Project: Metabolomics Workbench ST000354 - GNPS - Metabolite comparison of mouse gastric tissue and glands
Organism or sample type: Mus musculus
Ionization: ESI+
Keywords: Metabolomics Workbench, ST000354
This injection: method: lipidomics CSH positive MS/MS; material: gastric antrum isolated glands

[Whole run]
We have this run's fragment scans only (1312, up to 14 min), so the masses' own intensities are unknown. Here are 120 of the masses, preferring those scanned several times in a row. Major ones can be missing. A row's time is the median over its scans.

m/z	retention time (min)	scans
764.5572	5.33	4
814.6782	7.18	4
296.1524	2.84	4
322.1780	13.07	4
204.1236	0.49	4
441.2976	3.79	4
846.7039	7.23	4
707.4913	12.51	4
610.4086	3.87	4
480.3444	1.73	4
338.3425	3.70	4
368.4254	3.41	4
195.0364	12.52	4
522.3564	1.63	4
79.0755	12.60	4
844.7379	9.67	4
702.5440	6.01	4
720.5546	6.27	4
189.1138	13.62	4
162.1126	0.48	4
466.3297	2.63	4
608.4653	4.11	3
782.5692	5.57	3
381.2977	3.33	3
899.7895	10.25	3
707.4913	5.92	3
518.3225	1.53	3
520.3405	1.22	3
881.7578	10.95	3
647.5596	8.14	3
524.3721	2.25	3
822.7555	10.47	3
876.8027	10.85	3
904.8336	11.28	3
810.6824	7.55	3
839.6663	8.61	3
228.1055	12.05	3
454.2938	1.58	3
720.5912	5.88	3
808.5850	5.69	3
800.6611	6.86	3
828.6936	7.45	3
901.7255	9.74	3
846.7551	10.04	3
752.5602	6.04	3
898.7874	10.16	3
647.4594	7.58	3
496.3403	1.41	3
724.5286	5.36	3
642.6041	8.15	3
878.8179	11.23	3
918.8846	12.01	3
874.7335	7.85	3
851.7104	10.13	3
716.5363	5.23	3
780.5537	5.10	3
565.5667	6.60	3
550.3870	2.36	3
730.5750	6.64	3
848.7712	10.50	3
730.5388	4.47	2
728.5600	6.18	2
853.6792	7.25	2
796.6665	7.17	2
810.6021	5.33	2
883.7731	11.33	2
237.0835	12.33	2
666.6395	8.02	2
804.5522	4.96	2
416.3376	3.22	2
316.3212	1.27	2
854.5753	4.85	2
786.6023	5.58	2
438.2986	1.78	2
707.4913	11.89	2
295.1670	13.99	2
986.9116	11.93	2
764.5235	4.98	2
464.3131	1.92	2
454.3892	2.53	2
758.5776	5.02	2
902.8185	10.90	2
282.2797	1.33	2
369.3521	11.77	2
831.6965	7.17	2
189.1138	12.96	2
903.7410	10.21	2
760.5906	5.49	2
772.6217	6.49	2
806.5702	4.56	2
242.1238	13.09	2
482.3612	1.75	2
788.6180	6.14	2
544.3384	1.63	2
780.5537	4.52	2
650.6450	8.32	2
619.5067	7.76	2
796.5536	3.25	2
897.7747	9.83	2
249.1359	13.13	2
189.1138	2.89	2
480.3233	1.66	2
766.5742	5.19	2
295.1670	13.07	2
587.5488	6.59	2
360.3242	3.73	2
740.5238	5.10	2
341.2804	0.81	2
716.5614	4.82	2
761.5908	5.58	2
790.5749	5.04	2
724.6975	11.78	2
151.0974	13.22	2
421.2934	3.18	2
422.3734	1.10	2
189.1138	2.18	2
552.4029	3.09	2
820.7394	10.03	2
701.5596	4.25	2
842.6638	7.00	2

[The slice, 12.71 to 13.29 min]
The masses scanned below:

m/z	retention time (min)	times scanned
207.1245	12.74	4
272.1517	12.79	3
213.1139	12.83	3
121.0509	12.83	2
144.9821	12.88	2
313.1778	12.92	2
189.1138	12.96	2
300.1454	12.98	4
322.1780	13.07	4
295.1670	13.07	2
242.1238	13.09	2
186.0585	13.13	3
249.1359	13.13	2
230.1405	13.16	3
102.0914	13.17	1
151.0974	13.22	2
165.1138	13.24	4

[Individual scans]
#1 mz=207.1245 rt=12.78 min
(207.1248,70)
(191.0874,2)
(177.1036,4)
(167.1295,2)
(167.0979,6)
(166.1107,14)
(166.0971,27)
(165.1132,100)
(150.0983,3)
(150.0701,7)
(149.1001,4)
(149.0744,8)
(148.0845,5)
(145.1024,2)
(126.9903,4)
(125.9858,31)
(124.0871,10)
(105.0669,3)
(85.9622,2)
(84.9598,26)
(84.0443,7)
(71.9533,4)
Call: Tentative composition C10H15N4O+. This scan alone may not settle the call.

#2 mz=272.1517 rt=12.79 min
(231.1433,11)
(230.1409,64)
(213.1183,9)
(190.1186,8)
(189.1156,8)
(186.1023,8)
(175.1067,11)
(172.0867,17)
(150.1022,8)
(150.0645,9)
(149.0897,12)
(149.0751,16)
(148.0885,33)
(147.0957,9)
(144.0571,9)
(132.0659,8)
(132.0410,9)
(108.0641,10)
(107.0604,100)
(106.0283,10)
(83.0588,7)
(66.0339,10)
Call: Losses from the precursor: C2H2O to 230.1409. Fragments with one fitting formula: 172.0867 C10H10N3+, 150.1022 C8H12N3+, 107.0604 C6H7N2+, 66.0339 C4H4N+.

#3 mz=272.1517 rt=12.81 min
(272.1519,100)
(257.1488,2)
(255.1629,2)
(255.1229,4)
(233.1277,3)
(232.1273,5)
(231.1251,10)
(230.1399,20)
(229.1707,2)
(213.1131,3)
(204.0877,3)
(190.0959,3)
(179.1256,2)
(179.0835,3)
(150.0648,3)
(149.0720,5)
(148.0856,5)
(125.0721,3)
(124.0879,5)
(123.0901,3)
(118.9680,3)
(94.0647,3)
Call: Losses from the precursor: C2H2O to 230.1399, C5H8 to 204.0877. Fragments with one fitting formula: 94.0647 C6H8N+.

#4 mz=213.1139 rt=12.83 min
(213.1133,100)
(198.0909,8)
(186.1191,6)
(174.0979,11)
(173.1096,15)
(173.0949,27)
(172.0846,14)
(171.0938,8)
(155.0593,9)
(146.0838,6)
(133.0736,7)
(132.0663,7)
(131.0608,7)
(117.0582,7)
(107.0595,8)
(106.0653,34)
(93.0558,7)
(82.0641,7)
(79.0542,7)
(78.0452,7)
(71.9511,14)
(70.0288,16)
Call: Peaks explained: 155.0593 C10H7N2+, 107.0595 C6H7N2+, 106.0653 C7H8N+. Tentative composition C12H13N4+.

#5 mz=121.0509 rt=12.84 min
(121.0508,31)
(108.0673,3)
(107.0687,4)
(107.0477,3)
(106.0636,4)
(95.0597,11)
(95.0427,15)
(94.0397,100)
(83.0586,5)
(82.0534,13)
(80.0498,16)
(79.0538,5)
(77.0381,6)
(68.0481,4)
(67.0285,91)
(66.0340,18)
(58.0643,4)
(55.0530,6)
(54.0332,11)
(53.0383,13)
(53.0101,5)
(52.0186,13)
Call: Fragments: 94.0397 C4H4N3+, 67.0285 C3H3N2+, 66.0340 C4H4N+, 54.0332 C3H4N+, 52.0186 C3H2N+. [M+H]+ of C5H4N4; best candidate, uncertain: Purine, c1ncc2nc[nH]c2n1.
Chance of each structure for C5H4N4 [M+H]+: Purine, c1ncc2nc[nH]c2n1 53%; 2,4,7,8-tetrazabicyclo[4.2.1]nona-1(8),2,4,6(9)-tetraene, C1=NC=Nc2cc1[nH]n2 11%; 2-(1H-azirin-2-yl)-1,3,5-triazine, C1=C(c2ncncn2)N1 4%; not listed 32%

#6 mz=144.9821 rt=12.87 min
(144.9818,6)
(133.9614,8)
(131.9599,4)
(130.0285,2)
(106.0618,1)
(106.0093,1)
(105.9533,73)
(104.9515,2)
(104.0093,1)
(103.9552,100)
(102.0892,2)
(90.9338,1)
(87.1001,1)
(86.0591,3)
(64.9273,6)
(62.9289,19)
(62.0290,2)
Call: Reads as inorganic or metal-containing ion.

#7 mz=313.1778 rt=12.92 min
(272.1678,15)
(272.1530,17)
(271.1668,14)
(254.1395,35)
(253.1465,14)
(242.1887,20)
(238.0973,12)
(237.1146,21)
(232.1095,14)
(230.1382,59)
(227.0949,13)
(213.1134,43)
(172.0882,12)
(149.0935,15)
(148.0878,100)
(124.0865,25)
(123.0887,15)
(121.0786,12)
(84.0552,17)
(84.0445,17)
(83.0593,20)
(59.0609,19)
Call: Tentative composition C16H21N6O+. This ion alone may not settle the call.

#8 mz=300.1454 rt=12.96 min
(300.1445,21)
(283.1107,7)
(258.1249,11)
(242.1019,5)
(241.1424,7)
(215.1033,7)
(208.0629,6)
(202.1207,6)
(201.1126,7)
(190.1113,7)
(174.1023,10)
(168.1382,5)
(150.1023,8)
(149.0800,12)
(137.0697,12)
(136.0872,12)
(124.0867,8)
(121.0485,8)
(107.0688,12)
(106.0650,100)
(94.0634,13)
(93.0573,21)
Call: Tentative formulas, best first: C14H22NO6+, score 0.60. The first would be C14H21NO6 as [M+H]+. Assuming C14H22NO6+: assigned ions: 241.1424 C13H21O4+, 201.1126 C10H17O4+, 168.1382 C10H18NO+, 149.0800 C6H13O4+, 121.0485 C4H9O4+, 106.0650 C7H8N+.

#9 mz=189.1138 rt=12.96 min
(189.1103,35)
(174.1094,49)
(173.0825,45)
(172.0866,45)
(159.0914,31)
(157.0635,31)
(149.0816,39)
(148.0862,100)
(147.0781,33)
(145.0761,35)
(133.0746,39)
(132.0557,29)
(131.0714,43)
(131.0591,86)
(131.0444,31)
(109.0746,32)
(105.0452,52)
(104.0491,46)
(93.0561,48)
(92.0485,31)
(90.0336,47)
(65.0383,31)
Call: Tentative composition C10H13N4+.

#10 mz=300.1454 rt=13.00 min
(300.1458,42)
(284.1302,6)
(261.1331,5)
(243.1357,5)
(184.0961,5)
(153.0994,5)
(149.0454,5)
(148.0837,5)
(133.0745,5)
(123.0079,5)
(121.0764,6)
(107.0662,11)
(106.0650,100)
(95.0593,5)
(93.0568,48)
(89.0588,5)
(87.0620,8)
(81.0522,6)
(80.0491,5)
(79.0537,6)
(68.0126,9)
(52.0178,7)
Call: Tentative formulas, best first: C14H22NO6+, score 0.70. The first would be C14H21NO6 as [M+H]+. Assuming C14H22NO6+: peaks explained: 106.0650 C7H8N+, 68.0126 C3H2NO+, 52.0178 C3H2N+.

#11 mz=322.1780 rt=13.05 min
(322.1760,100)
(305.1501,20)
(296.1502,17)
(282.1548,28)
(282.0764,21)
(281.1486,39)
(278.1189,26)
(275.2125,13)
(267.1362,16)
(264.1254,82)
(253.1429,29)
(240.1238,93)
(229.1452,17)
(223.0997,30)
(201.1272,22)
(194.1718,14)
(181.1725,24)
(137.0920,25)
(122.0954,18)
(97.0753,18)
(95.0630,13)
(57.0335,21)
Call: Assigned product ions: 305.1501 C17H17N6+, 240.1238 C13H14N5+, 122.0954 C8H12N+. Tentative composition C17H20N7+.

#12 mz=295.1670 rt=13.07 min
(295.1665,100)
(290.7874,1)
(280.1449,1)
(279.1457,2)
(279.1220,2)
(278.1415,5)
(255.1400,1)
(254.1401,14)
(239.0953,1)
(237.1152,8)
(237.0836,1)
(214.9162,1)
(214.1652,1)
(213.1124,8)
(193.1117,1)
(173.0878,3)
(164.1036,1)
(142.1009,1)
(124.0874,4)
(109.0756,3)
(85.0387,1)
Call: Assigned product ions: 254.1401 C14H16N5+, 213.1124 C12H13N4+, 124.0874 C6H10N3+, 109.0756 C6H9N2+. Tentative composition C16H19N6+.

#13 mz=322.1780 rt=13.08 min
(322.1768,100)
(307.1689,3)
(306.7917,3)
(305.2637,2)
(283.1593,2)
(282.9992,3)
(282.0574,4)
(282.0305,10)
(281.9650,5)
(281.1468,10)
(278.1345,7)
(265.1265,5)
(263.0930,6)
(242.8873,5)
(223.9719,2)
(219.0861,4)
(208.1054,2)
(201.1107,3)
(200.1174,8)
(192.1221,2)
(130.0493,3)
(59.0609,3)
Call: Fragments with one fitting formula: 130.0493 C5H8NO3+, 59.0609 C2H7N2+.

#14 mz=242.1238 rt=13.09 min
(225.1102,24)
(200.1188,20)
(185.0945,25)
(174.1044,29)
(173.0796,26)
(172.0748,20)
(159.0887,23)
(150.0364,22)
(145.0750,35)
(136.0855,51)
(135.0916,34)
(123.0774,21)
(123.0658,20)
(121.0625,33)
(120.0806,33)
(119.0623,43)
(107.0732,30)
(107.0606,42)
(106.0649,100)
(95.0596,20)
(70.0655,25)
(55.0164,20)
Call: Fragments with one fitting formula: 107.0606 C6H7N2+.

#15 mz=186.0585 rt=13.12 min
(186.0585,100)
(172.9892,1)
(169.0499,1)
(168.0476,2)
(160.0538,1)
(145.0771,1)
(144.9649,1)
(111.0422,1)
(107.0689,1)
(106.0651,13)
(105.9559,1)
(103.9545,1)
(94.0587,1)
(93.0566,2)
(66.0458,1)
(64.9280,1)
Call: C8H12NO2S+; most likely C8H11NO2S as [M+H]+. No structure assigned. Likely class: Pyridines and derivatives. This scan alone may not settle the call.

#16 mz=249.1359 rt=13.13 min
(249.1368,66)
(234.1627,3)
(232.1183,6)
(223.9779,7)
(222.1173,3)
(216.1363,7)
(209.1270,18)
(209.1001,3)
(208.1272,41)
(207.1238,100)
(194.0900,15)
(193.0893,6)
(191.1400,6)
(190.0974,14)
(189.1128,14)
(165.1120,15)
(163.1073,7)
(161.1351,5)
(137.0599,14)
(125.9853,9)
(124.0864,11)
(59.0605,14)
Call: Losses from the precursor: C2H2O to 207.1238. Fragments with one fitting formula: 124.0864 C6H10N3+, 59.0605 C2H7N2+.

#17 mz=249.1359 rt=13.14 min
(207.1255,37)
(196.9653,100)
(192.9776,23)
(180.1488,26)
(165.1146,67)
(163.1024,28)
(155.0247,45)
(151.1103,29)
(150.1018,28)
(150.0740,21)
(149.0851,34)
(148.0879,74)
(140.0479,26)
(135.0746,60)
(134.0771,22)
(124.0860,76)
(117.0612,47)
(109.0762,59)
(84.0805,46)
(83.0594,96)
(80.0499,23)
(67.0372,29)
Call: Losses from the precursor: C2H2O to 207.1255. Fragments with one fitting formula: 109.0762 C6H9N2+, 84.0805 C5H10N+, 80.0499 C5H6N+. Often a marker: 84.0805 (lysine or pipecolate immonium); isomers are possible.

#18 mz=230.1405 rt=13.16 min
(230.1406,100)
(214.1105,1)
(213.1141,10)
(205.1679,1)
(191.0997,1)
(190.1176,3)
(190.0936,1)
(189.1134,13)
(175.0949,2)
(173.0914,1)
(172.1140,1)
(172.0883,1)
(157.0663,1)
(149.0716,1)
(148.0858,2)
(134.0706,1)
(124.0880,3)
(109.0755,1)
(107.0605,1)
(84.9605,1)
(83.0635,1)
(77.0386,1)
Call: Fragments: 213.1141 C12H13N4+, 189.1134 C10H13N4+, 148.0858 C8H10N3+, 109.0755 C6H9N2+. Tentative composition C12H16N5+.

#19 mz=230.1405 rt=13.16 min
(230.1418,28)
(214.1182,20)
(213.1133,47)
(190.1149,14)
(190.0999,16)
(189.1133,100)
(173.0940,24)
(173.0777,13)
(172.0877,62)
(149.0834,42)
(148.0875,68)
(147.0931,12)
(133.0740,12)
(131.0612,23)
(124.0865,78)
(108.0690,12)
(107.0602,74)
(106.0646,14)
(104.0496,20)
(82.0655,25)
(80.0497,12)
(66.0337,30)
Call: Assigned ions: 189.1133 C10H13N4+, 148.0875 C8H10N3+, 124.0865 C6H10N3+, 107.0602 C6H7N2+. Tentative composition C12H16N5+.

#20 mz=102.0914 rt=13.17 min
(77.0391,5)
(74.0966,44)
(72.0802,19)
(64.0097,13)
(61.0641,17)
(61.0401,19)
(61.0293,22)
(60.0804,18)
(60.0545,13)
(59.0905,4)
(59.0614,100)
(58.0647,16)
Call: Assigned ions: 74.0966 C4H12N+, 72.0802 C4H10N+, 60.0804 C3H10N+. Ion formula C5H12NO+; adduct and structure open.

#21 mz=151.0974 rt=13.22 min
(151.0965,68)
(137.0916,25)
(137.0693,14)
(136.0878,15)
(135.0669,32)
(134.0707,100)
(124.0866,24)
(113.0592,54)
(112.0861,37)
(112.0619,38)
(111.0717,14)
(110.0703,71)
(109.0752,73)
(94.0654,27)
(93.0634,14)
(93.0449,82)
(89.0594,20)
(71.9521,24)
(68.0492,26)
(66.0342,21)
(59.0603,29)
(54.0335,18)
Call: Losses from the precursor: NH3 to 134.0707, HCN to 124.0866. Fragments with one fitting formula: 134.0707 C7H8N3+, 124.0866 C6H10N3+, 94.0654 C6H8N+, 93.0449 C5H5N2+, 68.0492 C4H6N+.

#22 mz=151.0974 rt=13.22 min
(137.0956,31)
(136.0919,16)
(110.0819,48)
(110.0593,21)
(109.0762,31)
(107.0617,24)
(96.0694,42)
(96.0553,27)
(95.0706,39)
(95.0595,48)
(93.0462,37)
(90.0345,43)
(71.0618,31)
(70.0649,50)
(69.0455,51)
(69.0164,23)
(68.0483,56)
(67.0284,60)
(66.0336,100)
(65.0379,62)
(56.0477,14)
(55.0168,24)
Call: Fragments with one fitting formula: 109.0762 C6H9N2+, 96.0553 C4H6N3+, 70.0649 C4H8N+, 66.0336 C4H4N+. Often a marker: 70.0649 (proline immonium); isomers are possible.

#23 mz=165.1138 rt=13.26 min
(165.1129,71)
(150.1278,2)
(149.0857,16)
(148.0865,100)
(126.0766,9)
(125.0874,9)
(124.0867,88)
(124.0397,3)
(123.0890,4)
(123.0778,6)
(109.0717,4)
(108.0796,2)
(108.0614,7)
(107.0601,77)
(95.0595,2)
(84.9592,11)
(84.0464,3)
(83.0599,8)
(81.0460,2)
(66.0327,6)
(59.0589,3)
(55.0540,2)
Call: Ion formula C8H13N4+; adduct and structure open. This scan alone may not settle the call.

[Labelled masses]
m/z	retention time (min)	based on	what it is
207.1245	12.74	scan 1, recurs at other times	tentatively C10H15N4O+ (perhaps background, or a peak's tail)
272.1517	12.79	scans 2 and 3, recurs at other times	unassigned (perhaps background, or a peak's tail)
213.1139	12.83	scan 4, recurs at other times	tentatively C12H13N4+ (perhaps background, or a peak's tail)
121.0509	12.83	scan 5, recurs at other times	tentatively Purine, C5H4N4 [M+H]+ (perhaps background, or a peak's tail)
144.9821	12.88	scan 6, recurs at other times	probably an inorganic or metal-containing ion (perhaps background, or a peak's tail)
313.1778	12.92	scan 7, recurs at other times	tentatively C16H21N6O+ (perhaps background, or a peak's tail)
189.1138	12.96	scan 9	tentatively C10H13N4+
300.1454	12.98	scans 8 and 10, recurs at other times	unassigned (perhaps background, or a peak's tail)
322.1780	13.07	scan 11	tentatively C17H20N7+
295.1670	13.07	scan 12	tentatively C16H19N6+
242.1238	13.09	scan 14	unassigned
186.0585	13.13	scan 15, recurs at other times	probably C8H11NO2S [M+H]+ (perhaps background, or a peak's tail)
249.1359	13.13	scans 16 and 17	unassigned
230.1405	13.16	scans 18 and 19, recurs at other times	tentatively C12H16N5+ (perhaps background, or a peak's tail)
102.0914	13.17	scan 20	probably C5H12NO+
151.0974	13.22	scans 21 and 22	unassigned
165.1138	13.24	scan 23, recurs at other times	probably C8H13N4+ (perhaps background, or a peak's tail)